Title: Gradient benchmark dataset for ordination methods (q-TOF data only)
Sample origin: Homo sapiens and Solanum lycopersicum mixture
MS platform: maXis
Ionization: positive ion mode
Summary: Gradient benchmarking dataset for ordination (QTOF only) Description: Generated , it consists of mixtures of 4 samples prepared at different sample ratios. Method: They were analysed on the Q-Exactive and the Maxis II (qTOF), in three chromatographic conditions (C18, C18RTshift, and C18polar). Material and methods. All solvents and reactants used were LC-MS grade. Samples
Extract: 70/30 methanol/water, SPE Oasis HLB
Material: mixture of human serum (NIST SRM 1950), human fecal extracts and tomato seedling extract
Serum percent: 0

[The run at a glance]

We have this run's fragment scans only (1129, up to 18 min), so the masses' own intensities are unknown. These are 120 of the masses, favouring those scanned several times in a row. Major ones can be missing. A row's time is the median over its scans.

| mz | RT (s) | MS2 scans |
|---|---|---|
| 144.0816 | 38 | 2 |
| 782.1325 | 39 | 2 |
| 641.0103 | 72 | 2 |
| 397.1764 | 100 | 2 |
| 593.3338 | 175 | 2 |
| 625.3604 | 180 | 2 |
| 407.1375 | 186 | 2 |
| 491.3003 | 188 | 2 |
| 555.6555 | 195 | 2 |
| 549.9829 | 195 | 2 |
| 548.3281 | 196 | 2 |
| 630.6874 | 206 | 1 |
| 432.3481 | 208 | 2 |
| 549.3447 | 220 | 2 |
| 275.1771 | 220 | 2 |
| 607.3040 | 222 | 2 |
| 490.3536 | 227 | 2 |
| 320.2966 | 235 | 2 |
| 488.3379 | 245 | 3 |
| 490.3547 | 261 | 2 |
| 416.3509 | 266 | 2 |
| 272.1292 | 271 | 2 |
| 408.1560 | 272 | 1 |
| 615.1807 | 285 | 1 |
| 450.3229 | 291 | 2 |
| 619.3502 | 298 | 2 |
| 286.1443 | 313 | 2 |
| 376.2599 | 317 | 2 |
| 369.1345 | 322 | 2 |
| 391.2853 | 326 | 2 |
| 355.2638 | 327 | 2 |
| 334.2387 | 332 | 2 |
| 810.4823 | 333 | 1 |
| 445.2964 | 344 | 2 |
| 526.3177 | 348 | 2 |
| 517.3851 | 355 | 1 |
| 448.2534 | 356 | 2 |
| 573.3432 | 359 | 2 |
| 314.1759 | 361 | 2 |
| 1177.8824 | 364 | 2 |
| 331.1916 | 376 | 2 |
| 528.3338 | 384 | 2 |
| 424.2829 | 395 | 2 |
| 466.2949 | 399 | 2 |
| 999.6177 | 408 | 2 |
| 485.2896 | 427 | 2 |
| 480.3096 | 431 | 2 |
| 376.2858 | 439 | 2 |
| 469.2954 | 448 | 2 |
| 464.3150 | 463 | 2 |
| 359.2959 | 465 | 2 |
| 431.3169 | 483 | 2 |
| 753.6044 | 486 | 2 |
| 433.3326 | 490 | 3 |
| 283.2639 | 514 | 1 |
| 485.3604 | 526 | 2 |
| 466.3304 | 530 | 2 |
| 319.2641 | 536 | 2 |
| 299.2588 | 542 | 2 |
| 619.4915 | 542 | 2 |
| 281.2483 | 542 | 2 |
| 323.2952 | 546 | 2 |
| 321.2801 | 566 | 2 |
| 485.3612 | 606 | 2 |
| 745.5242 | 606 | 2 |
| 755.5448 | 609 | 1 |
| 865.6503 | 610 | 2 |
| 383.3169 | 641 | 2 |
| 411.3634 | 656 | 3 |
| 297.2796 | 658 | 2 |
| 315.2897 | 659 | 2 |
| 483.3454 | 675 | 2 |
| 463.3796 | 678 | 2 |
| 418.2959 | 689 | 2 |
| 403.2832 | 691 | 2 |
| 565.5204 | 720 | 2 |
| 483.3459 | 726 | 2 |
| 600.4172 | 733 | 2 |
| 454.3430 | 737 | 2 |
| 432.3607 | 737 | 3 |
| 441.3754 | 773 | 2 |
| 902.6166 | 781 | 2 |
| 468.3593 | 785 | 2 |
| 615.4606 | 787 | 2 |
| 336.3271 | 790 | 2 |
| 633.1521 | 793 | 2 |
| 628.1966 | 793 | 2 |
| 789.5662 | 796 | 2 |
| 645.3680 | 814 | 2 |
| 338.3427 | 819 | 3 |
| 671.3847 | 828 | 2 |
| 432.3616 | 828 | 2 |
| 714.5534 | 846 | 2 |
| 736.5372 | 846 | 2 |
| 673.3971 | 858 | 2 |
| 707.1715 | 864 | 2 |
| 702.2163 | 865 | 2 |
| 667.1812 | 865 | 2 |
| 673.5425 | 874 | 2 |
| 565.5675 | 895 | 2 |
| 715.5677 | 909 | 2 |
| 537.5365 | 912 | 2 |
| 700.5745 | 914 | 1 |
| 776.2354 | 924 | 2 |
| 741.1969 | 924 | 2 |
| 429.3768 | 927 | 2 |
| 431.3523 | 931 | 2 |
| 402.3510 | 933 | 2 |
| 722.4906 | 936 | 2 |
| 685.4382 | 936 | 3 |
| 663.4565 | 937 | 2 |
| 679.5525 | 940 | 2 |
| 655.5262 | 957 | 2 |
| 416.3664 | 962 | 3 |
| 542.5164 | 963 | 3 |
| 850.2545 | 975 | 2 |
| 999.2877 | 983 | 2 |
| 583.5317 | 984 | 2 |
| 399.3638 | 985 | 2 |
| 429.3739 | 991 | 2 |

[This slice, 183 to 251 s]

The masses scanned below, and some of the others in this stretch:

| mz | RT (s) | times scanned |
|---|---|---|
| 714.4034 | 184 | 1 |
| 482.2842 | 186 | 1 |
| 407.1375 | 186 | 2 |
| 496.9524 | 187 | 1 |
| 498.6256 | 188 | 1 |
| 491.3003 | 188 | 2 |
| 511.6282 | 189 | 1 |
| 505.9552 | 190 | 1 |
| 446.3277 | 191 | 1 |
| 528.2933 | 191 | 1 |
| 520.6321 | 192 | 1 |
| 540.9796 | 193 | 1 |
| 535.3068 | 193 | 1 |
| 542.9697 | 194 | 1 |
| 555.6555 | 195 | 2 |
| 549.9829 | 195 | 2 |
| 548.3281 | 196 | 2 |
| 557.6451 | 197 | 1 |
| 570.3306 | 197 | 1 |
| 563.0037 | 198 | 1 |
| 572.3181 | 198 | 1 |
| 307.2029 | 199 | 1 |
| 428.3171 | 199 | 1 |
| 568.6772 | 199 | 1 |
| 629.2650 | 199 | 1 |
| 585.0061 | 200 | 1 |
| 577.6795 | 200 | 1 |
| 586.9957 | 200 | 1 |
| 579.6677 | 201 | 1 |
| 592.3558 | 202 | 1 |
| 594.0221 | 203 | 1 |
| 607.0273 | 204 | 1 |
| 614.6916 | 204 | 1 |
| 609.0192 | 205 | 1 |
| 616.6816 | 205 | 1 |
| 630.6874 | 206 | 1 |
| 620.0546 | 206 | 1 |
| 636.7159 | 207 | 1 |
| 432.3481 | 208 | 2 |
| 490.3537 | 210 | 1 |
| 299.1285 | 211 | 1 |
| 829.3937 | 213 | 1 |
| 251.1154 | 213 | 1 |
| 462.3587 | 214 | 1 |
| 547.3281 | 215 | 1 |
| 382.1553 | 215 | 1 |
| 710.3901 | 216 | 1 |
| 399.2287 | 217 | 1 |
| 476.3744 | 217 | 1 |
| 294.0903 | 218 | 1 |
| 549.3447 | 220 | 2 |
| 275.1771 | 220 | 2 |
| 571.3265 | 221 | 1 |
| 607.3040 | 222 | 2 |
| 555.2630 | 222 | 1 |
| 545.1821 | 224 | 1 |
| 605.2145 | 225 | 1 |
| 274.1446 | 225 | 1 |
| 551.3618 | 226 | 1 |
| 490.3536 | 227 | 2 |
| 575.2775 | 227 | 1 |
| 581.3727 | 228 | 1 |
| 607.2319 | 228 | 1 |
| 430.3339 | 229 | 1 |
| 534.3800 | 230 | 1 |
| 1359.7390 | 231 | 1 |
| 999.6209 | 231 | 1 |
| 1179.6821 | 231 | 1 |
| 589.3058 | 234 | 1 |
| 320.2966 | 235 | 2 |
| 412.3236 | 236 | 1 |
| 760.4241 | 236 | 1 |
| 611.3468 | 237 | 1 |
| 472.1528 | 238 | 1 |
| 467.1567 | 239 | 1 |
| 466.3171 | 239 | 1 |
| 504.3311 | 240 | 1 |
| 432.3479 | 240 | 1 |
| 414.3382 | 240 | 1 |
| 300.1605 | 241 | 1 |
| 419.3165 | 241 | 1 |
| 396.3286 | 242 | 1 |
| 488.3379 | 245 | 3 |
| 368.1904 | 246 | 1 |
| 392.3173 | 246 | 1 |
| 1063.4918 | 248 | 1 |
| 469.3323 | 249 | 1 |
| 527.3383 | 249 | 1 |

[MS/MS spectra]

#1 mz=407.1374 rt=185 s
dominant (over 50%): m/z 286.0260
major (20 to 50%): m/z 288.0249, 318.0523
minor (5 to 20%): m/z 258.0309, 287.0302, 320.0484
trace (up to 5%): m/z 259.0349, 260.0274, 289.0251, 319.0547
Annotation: C20H23ClN2O5, seen as [M+H]+; assigned to Amlodipine metabolite M9, CCOC(=O)c1c(COCCN)nc(C)c(C(=O)OC)c1-c1ccccc1Cl. Some main peaks are unassigned, so the spectrum may be mixed.

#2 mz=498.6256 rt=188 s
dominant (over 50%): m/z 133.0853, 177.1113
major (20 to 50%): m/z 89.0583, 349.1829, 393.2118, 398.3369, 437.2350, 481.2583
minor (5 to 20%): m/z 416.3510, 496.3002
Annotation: Unassigned.

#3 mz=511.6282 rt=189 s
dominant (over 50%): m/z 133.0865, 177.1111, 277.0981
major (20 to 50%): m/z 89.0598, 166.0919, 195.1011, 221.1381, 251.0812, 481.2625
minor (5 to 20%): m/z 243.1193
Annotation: Fragments with one fitting formula: 133.0865 C6H13O3+, 89.0598 C4H9O2+.

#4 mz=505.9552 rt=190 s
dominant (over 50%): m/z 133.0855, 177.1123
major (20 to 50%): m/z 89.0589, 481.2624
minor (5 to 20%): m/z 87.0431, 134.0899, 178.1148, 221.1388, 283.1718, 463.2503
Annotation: Fragments with one fitting formula: 89.0589 C4H9O2+, 87.0431 C4H7O2+.

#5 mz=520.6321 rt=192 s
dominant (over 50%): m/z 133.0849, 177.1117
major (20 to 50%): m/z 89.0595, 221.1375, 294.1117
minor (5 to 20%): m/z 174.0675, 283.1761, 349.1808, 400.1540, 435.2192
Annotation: Fragments with one fitting formula: 89.0595 C4H9O2+.

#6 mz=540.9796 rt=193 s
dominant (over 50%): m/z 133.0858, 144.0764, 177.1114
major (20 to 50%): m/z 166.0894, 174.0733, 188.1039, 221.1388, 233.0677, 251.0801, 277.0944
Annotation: Fragments with one fitting formula: 144.0764 C5H10N3O2+.

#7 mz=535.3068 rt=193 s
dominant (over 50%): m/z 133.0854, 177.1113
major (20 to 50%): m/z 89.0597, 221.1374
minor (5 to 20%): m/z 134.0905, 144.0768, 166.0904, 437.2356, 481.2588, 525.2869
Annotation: Fragments with one fitting formula: 89.0597 C4H9O2+.

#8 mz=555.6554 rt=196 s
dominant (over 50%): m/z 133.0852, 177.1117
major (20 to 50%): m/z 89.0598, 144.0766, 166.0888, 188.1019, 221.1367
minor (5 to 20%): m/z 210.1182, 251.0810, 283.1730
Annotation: Fragments with one fitting formula: 144.0766 C5H10N3O2+, 89.0598 C4H9O2+.

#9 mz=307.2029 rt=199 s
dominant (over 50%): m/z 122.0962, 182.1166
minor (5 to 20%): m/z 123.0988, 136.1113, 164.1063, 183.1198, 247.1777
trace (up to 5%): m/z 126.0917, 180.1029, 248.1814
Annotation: Ion formula probably C17H27N2O3+. Confidence 0.51.
Assigned peaks: 182.1166 C10H16NO2+; 180.1029 C10H14NO2+; 164.1063 C10H14NO+; 136.1113 C9H14N+; 126.0917 C7H12NO+; 122.0962 C8H12N+

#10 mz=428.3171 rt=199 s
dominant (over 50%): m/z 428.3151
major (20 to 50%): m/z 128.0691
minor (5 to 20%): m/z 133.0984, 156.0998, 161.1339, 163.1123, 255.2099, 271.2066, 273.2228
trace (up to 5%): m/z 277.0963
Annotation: Ion formula probably C27H42NO3+.

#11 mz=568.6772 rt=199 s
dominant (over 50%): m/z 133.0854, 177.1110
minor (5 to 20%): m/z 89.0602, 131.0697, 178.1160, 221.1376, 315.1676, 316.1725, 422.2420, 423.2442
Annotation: Fragments with one fitting formula: 89.0602 C4H9O2+.

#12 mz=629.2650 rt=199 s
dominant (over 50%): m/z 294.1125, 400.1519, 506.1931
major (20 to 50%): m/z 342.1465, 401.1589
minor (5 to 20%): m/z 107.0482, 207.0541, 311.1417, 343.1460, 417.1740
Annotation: Ion formula probably C39H37N2O6+. Confidence 0.70.
Assigned peaks: 417.1740 C29H23NO2+•; 343.1460 C22H19N2O2+; 342.1465 C20H22O5+•; 311.1417 C23H19O+; 294.1125 C18H16NO3+; 207.0541 C10H9NO4+•; 107.0482 C7H7O+

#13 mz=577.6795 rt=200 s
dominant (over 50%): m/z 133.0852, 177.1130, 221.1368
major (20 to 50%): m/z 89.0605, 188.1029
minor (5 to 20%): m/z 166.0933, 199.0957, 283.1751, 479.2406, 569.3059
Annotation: Fragments with one fitting formula: 89.0605 C4H9O2+.

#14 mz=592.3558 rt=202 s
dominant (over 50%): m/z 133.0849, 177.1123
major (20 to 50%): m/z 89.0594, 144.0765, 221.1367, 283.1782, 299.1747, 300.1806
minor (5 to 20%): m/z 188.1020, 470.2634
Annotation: Fragments with one fitting formula: 144.0765 C5H10N3O2+, 89.0594 C4H9O2+.

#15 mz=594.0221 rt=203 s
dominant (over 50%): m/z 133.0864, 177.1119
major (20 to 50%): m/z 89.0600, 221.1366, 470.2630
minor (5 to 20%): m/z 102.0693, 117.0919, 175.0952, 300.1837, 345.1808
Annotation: Fragments with one fitting formula: 133.0864 C6H13O3+, 117.0919 C6H13O2+, 89.0600 C4H9O2+.

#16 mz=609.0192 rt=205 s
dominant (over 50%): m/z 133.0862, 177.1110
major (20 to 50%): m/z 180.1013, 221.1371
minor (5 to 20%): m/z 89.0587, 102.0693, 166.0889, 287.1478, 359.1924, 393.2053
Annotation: No annotation.

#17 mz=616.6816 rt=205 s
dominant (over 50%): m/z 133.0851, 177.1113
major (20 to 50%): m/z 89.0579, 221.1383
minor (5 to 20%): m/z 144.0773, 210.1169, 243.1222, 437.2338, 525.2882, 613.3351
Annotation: No annotation.

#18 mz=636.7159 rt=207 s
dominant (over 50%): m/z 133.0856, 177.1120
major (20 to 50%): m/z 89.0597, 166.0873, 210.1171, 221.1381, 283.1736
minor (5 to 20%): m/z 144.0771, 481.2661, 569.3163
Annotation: Fragments with one fitting formula: 166.0873 C9H12NO2+, 89.0597 C4H9O2+.

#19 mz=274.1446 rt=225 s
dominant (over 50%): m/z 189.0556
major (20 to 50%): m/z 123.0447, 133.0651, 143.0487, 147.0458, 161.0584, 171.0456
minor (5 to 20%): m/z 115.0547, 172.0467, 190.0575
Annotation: Ion formula probably C16H20NO3+. A better scan would help confirm this. Confidence 0.78.
Assigned peaks: 189.0556 C11H9O3+ loss of C5H11N; 143.0487 C10H7O+; 133.0651 C9H9O+; 123.0447 C7H7O2+; 115.0547 C9H7+

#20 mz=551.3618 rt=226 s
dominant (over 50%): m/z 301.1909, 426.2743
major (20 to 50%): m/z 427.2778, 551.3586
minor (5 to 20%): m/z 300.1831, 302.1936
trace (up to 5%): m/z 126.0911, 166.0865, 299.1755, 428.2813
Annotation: Ion formula probably C32H47N4O4+. Confidence 0.50.
Assigned peaks: 551.3586 precursor; 426.2743 C25H36N3O3+; 301.1909 C18H25N2O2+

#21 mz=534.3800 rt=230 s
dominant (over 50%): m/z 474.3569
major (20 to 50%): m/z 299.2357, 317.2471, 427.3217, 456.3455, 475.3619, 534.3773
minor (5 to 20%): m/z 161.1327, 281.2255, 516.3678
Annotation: C31H52NO6+; most likely C31H51NO6 as [M+H]+. No structure assigned. Confidence 0.73.
Assigned peaks: 534.3773 precursor; 516.3678 C31H50NO5+ loss of H2O; 474.3569 C29H48NO4+ loss of C2H4O2; 456.3455 C29H46NO3+ loss of C2H6O3; 427.3217 C28H43O3+; 317.2471 C21H33O2+; 299.2357 C21H31O+; 281.2255 C21H29+; 161.1327 C12H17+

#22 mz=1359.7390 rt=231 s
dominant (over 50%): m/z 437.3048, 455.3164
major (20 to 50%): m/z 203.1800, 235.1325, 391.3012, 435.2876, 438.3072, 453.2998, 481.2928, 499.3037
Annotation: Likely Coreanoside F1, CC1CCC2(C(=O)OC3OC(CO)C(O)C(O)C3O)CCC3(C)C(=CCC4C5(C)CC(O)C(O)C(C)(C(=O)OC6C(O)CC7(C)C(CCC8(C)C7CC=C7C9C(C(=O)OC%10OC(CO)C(O)C(O)C%10O)(CCC(C)C9(C)O)CCC78C)C6(CO)C(=O)O)C5CCC43C)C2C1(C)O or a close isomer (C72H110O24, [M+H]+). Confidence 0.84.
Assigned peaks: 499.3037 C30H43O6+; 481.2928 C30H41O5+; 455.3164 C29H43O4+; 453.2998 C29H41O4+; 437.3048 C29H41O3+; 435.2876 C29H39O3+; 391.3012 C28H39O+; 235.1325 C14H19O3+; 203.1800 C15H23+
Candidates for C72H110O24 [M+H]+, with the chance of each: Coreanoside F1, CC1CCC2(C(=O)OC3OC(CO)C(O)C(O)C3O)CCC3(C)C(=CCC4C5(C)CC(O)C(O)C(C)(C(=O)OC6C(O)CC7(C)C(CCC8(C)C7CC=C7C9C(C(=O)OC%10OC(CO)C(O)C(O)C%10O)(CCC(C)C9(C)O)CCC78C)C6(CO)C(=O)O)C5CCC43C)C2C1(C)O 0.26; CC1(C)CCC2(C(=O)OC3OC(CO)C(O)C(O)C3O)CCC3(C)C(=CCC4C5(C)CC(O)C(O)C(C)(C(=O)OC6C(O)CC7(C)C(CCC8(C)C7CC=C7C9C(O)C(C)(C)CCC9(C(=O)OC9OC(CO)C(O)C(O)C9O)CCC78C)C6(CO)C(=O)O)C5CCC43C)C2C1O 0.07; none of these 0.67

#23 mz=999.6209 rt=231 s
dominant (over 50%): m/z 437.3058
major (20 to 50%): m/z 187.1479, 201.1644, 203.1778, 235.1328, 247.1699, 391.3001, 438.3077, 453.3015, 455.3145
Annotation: No annotation.

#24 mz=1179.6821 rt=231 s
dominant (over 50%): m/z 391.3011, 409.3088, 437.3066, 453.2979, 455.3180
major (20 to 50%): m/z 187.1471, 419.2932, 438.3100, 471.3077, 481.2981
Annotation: No annotation.

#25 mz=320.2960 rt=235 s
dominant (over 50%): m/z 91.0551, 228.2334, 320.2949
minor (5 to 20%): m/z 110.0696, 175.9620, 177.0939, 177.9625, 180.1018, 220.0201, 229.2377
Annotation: The ion is C21H38NO+. Confidence 0.91.
Assigned peaks: 320.2949 precursor; 228.2334 C14H30NO+ loss of C7H8; 91.0551 C7H7+

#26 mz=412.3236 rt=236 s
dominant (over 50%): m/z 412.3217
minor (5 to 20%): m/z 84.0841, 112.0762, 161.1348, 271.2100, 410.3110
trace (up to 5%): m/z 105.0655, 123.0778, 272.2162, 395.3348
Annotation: Ion formula probably C27H42NO2+. A better scan would help confirm this.

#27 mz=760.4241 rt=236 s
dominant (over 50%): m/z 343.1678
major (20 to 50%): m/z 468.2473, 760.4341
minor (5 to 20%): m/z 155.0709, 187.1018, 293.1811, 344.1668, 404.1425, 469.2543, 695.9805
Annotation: Fragments with one fitting formula: 155.0709 C8H11O3+.

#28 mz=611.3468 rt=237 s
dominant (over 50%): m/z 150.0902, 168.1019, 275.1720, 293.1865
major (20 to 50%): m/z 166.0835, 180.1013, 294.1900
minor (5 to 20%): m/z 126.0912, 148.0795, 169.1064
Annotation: C33H47N4O7+; most likely C33H46N4O7 as [M+H]+. No structure assigned. Confidence 0.81.
Assigned peaks: 293.1865 C16H25N2O3+; 275.1720 C11H23N4O4+; 180.1013 C10H14NO2+; 168.1019 C9H14NO2+; 150.0902 C7H10N4+•; 126.0912 C7H12NO+

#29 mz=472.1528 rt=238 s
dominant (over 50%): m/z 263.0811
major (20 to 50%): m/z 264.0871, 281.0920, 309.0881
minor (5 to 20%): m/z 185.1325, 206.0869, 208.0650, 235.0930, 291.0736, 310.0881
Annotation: C26H22N3O6+; most likely C26H21N3O6 as [M+H]+. No structure assigned. Confidence 0.85.
Assigned peaks: 310.0881 C21H12NO2+; 309.0881 C17H13N2O4+; 291.0736 C14H13NO6+•; 281.0920 C16H13N2O3+; 263.0811 C16H11N2O2+
Candidates for C26H21N3O6 [M+H]+, with the chance of each: O=C(NC(Cc1ccc(O)cc1)C(=O)O)c1cc2c([nH]c3ccccc32)c(-c2ccc(CO)o2)n1 (in silico) 0.21; none of these 0.79

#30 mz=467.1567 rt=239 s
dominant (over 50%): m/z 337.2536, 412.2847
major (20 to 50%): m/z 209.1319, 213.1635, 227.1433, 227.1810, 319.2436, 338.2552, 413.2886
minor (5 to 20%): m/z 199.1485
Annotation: No confident match or formula.

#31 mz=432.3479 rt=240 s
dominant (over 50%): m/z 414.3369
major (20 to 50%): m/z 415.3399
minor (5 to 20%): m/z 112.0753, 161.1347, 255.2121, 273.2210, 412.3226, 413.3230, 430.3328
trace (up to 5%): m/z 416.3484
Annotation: Tentatively CC1CNC2C(C)C3C(CC4C5CCC6CC(O)CCC6(C)C5CCC43C)OC2(O)C1 or a related isomer (C27H45NO3, [M+H]+). Confidence 0.51.
Assigned peaks: 414.3369 C27H44NO2+ loss of H2O; 273.2210 C19H29O+; 255.2121 C19H27+; 112.0753 C6H10NO+
Candidates for C27H45NO3 [M+H]+, with the chance of each: CC1CNC2C(C)C3C(CC4C5CCC6CC(O)CCC6(C)C5CCC43C)OC2(O)C1 0.24; CC1CNC2(CC1O)OC1CC3C4CCC5CC(O)CCC5(C)C4CCC3(C)C1C2C 0.06; Peimine, CC1CCC2N(C1)CC1C3CC4C(CC(O)C5CC(O)CCC54C)C3CCC1C2(C)O 0.03; none of these 0.67

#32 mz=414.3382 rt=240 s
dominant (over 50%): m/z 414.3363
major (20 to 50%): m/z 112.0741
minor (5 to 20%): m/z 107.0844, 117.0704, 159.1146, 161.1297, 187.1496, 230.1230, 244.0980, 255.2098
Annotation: Ion formula probably C27H44NO2+. A better scan would help confirm this.

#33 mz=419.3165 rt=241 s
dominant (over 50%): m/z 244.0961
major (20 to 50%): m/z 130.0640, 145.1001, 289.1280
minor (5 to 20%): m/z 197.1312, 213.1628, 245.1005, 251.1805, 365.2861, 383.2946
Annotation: Ion formula probably C26H43O4+. A better scan would help confirm this. Some main peaks are unassigned, so the spectrum may be mixed.

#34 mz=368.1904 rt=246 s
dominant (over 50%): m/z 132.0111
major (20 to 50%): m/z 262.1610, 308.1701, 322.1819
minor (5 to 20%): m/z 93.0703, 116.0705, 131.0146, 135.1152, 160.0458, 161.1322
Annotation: Ion formula probably C19H30NO4S+. Confidence 0.80.
Assigned peaks: 322.1819 C18H28NO2S+ loss of CH2O2; 308.1701 C17H26NO2S+ loss of C2H4O2; 262.1610 C16H24NS+; 161.1322 C12H17+; 132.0111 C4H6NO2S+; 116.0705 C5H10NO2+; 93.0703 C7H9+

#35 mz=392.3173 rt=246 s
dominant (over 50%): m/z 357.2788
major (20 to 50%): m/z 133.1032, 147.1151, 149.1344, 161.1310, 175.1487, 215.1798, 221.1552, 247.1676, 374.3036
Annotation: The ion is C24H42NO3+.

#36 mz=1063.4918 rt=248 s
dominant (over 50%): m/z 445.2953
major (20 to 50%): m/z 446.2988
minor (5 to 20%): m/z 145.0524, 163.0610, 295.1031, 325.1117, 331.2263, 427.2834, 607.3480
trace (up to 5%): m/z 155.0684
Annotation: C50H79O24+; most likely C50H78O24 as [M+H]+. No structure assigned. Confidence 0.96.
Assigned peaks: 607.3480 C33H51O10+; 445.2953 C27H41O5+; 427.2834 C27H39O4+; 331.2263 C21H31O3+; 325.1117 C12H21O10+; 295.1031 C11H19O9+; 163.0610 C6H11O5+

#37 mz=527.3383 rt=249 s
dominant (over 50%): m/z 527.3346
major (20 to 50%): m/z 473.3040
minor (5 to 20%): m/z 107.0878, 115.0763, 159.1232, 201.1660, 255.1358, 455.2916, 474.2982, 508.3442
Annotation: Precursor loses 3 H2O to 473.3040. Fragments with one fitting formula: 159.1232 C6H15N4O+, 115.0763 C6H11O2+.

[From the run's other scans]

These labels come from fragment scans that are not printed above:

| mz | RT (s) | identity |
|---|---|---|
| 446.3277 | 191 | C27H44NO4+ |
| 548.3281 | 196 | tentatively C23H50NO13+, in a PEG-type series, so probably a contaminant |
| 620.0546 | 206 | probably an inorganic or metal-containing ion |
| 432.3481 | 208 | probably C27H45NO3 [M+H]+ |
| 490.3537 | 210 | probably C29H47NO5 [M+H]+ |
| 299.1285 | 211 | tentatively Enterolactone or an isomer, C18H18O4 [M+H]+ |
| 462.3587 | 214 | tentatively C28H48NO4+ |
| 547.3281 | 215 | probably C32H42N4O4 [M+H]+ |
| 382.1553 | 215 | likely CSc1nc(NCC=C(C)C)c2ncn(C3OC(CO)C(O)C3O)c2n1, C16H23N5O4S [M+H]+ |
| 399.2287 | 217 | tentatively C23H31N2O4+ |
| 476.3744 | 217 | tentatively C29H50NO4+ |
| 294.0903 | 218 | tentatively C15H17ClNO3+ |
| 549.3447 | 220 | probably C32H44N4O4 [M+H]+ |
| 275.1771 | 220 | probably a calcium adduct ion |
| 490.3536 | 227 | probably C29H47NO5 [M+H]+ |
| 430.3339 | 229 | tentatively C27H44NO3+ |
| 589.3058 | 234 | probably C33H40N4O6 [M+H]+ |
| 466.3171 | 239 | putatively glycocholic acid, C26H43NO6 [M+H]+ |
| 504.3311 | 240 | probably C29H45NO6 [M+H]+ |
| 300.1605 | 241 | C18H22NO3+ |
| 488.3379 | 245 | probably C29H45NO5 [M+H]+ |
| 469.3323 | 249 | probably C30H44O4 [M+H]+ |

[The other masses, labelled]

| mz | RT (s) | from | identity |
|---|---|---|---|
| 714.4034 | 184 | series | probably a PEG-type polymer or detergent, in a series with steps of C2H4O |
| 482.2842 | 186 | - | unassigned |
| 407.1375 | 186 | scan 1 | likely Amlodipine metabolite M9, C20H23ClN2O5 [M+H]+ (the spectrum may be mixed) |
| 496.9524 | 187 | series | probably a PEG-type polymer or detergent, in a series with steps of C2H4O |
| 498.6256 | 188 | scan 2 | unassigned |
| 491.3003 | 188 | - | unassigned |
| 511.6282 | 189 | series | probably a PEG-type polymer or detergent, in a series with steps of C2H4O |
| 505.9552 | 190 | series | probably a PEG-type polymer or detergent, in a series with steps of C2H4O |
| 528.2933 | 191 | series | probably a PEG-type polymer or detergent, in a series with steps of C2H4O |
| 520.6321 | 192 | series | probably a PEG-type polymer or detergent, in a series with steps of C2H4O |
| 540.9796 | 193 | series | probably a PEG-type polymer or detergent, in a series with steps of C2H4O |
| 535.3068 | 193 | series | probably a PEG-type polymer or detergent, in a series with steps of C2H4O |
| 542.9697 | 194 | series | probably a PEG-type polymer or detergent, in a series with steps of C2H4O |
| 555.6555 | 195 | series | probably a PEG-type polymer or detergent, in a series with steps of C2H4O |
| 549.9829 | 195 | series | probably a PEG-type polymer or detergent, in a series with steps of C2H4O |
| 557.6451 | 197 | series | probably a PEG-type polymer or detergent, in a series with steps of C2H4O |
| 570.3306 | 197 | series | probably a PEG-type polymer or detergent, in a series with steps of C2H4O |
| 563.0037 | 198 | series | probably a PEG-type polymer or detergent, in a series with steps of C2H4O |
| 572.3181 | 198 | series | probably a PEG-type polymer or detergent, in a series with steps of C2H4O |
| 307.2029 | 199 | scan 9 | tentatively C17H27N2O3+ |
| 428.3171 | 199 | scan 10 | tentatively C27H42NO3+ |
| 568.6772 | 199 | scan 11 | unassigned |
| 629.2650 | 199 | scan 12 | tentatively C39H37N2O6+ |
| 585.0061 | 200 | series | probably a PEG-type polymer or detergent, in a series with steps of C2H4O |
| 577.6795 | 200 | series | probably a PEG-type polymer or detergent, in a series with steps of C2H4O |
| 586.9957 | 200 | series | probably a PEG-type polymer or detergent, in a series with steps of C2H4O |
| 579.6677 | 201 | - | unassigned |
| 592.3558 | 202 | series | probably a PEG-type polymer or detergent, in a series with steps of C2H4O |
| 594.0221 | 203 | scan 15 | unassigned |
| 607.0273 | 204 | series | probably a PEG-type polymer or detergent, in a series with steps of C2H4O |
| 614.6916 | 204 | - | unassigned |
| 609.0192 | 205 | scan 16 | unassigned |
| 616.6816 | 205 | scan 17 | unassigned |
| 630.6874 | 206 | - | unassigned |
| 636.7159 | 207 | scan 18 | unassigned |
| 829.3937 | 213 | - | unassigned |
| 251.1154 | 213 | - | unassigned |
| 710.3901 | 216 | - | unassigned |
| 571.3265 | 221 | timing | probably [M+Na]+ of the molecule that gives 549.3447 (C32H44N4O4) |
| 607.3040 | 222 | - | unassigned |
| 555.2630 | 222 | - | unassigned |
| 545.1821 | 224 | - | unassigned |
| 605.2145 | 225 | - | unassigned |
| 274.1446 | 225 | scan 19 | tentatively C16H20NO3+ |
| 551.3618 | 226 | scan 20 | tentatively C32H47N4O4+ |
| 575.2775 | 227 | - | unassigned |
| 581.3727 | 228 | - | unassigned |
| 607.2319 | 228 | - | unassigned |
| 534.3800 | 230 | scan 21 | probably C31H51NO6 [M+H]+ |
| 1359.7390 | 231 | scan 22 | likely Coreanoside F1 or an isomer, C72H110O24 [M+H]+ |
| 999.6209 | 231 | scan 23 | unassigned |
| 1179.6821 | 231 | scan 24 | unassigned |
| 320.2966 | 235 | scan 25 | C21H38NO+ |
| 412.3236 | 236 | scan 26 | tentatively C27H42NO2+ |
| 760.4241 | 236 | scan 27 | unassigned |
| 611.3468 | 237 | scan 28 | probably C33H46N4O7 [M+H]+ |
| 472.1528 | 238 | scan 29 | probably C26H21N3O6 [M+H]+ |
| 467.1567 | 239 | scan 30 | unassigned |
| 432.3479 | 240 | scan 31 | tentatively CC1CNC2C(C)C3C(CC4C5CCC6CC(O)CCC6(C)C5CCC43C)OC2(O)C1 or an isomer, C27H45NO3 [M+H]+ |
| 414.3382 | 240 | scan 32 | tentatively C27H44NO2+ |
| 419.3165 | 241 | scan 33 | tentatively C26H43O4+ (the spectrum may be mixed) |
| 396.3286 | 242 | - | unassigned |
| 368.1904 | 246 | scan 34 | tentatively C19H30NO4S+ |
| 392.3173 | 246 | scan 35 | probably C24H42NO3+ |
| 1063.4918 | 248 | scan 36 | probably C50H78O24 [M+H]+ |
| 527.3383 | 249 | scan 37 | unassigned |

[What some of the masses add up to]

- At 220 s, 2 masses probably come from one molecule, C32H44N4O4: 549.3447 [M+H]+ and 571.3265 [M+Na]+.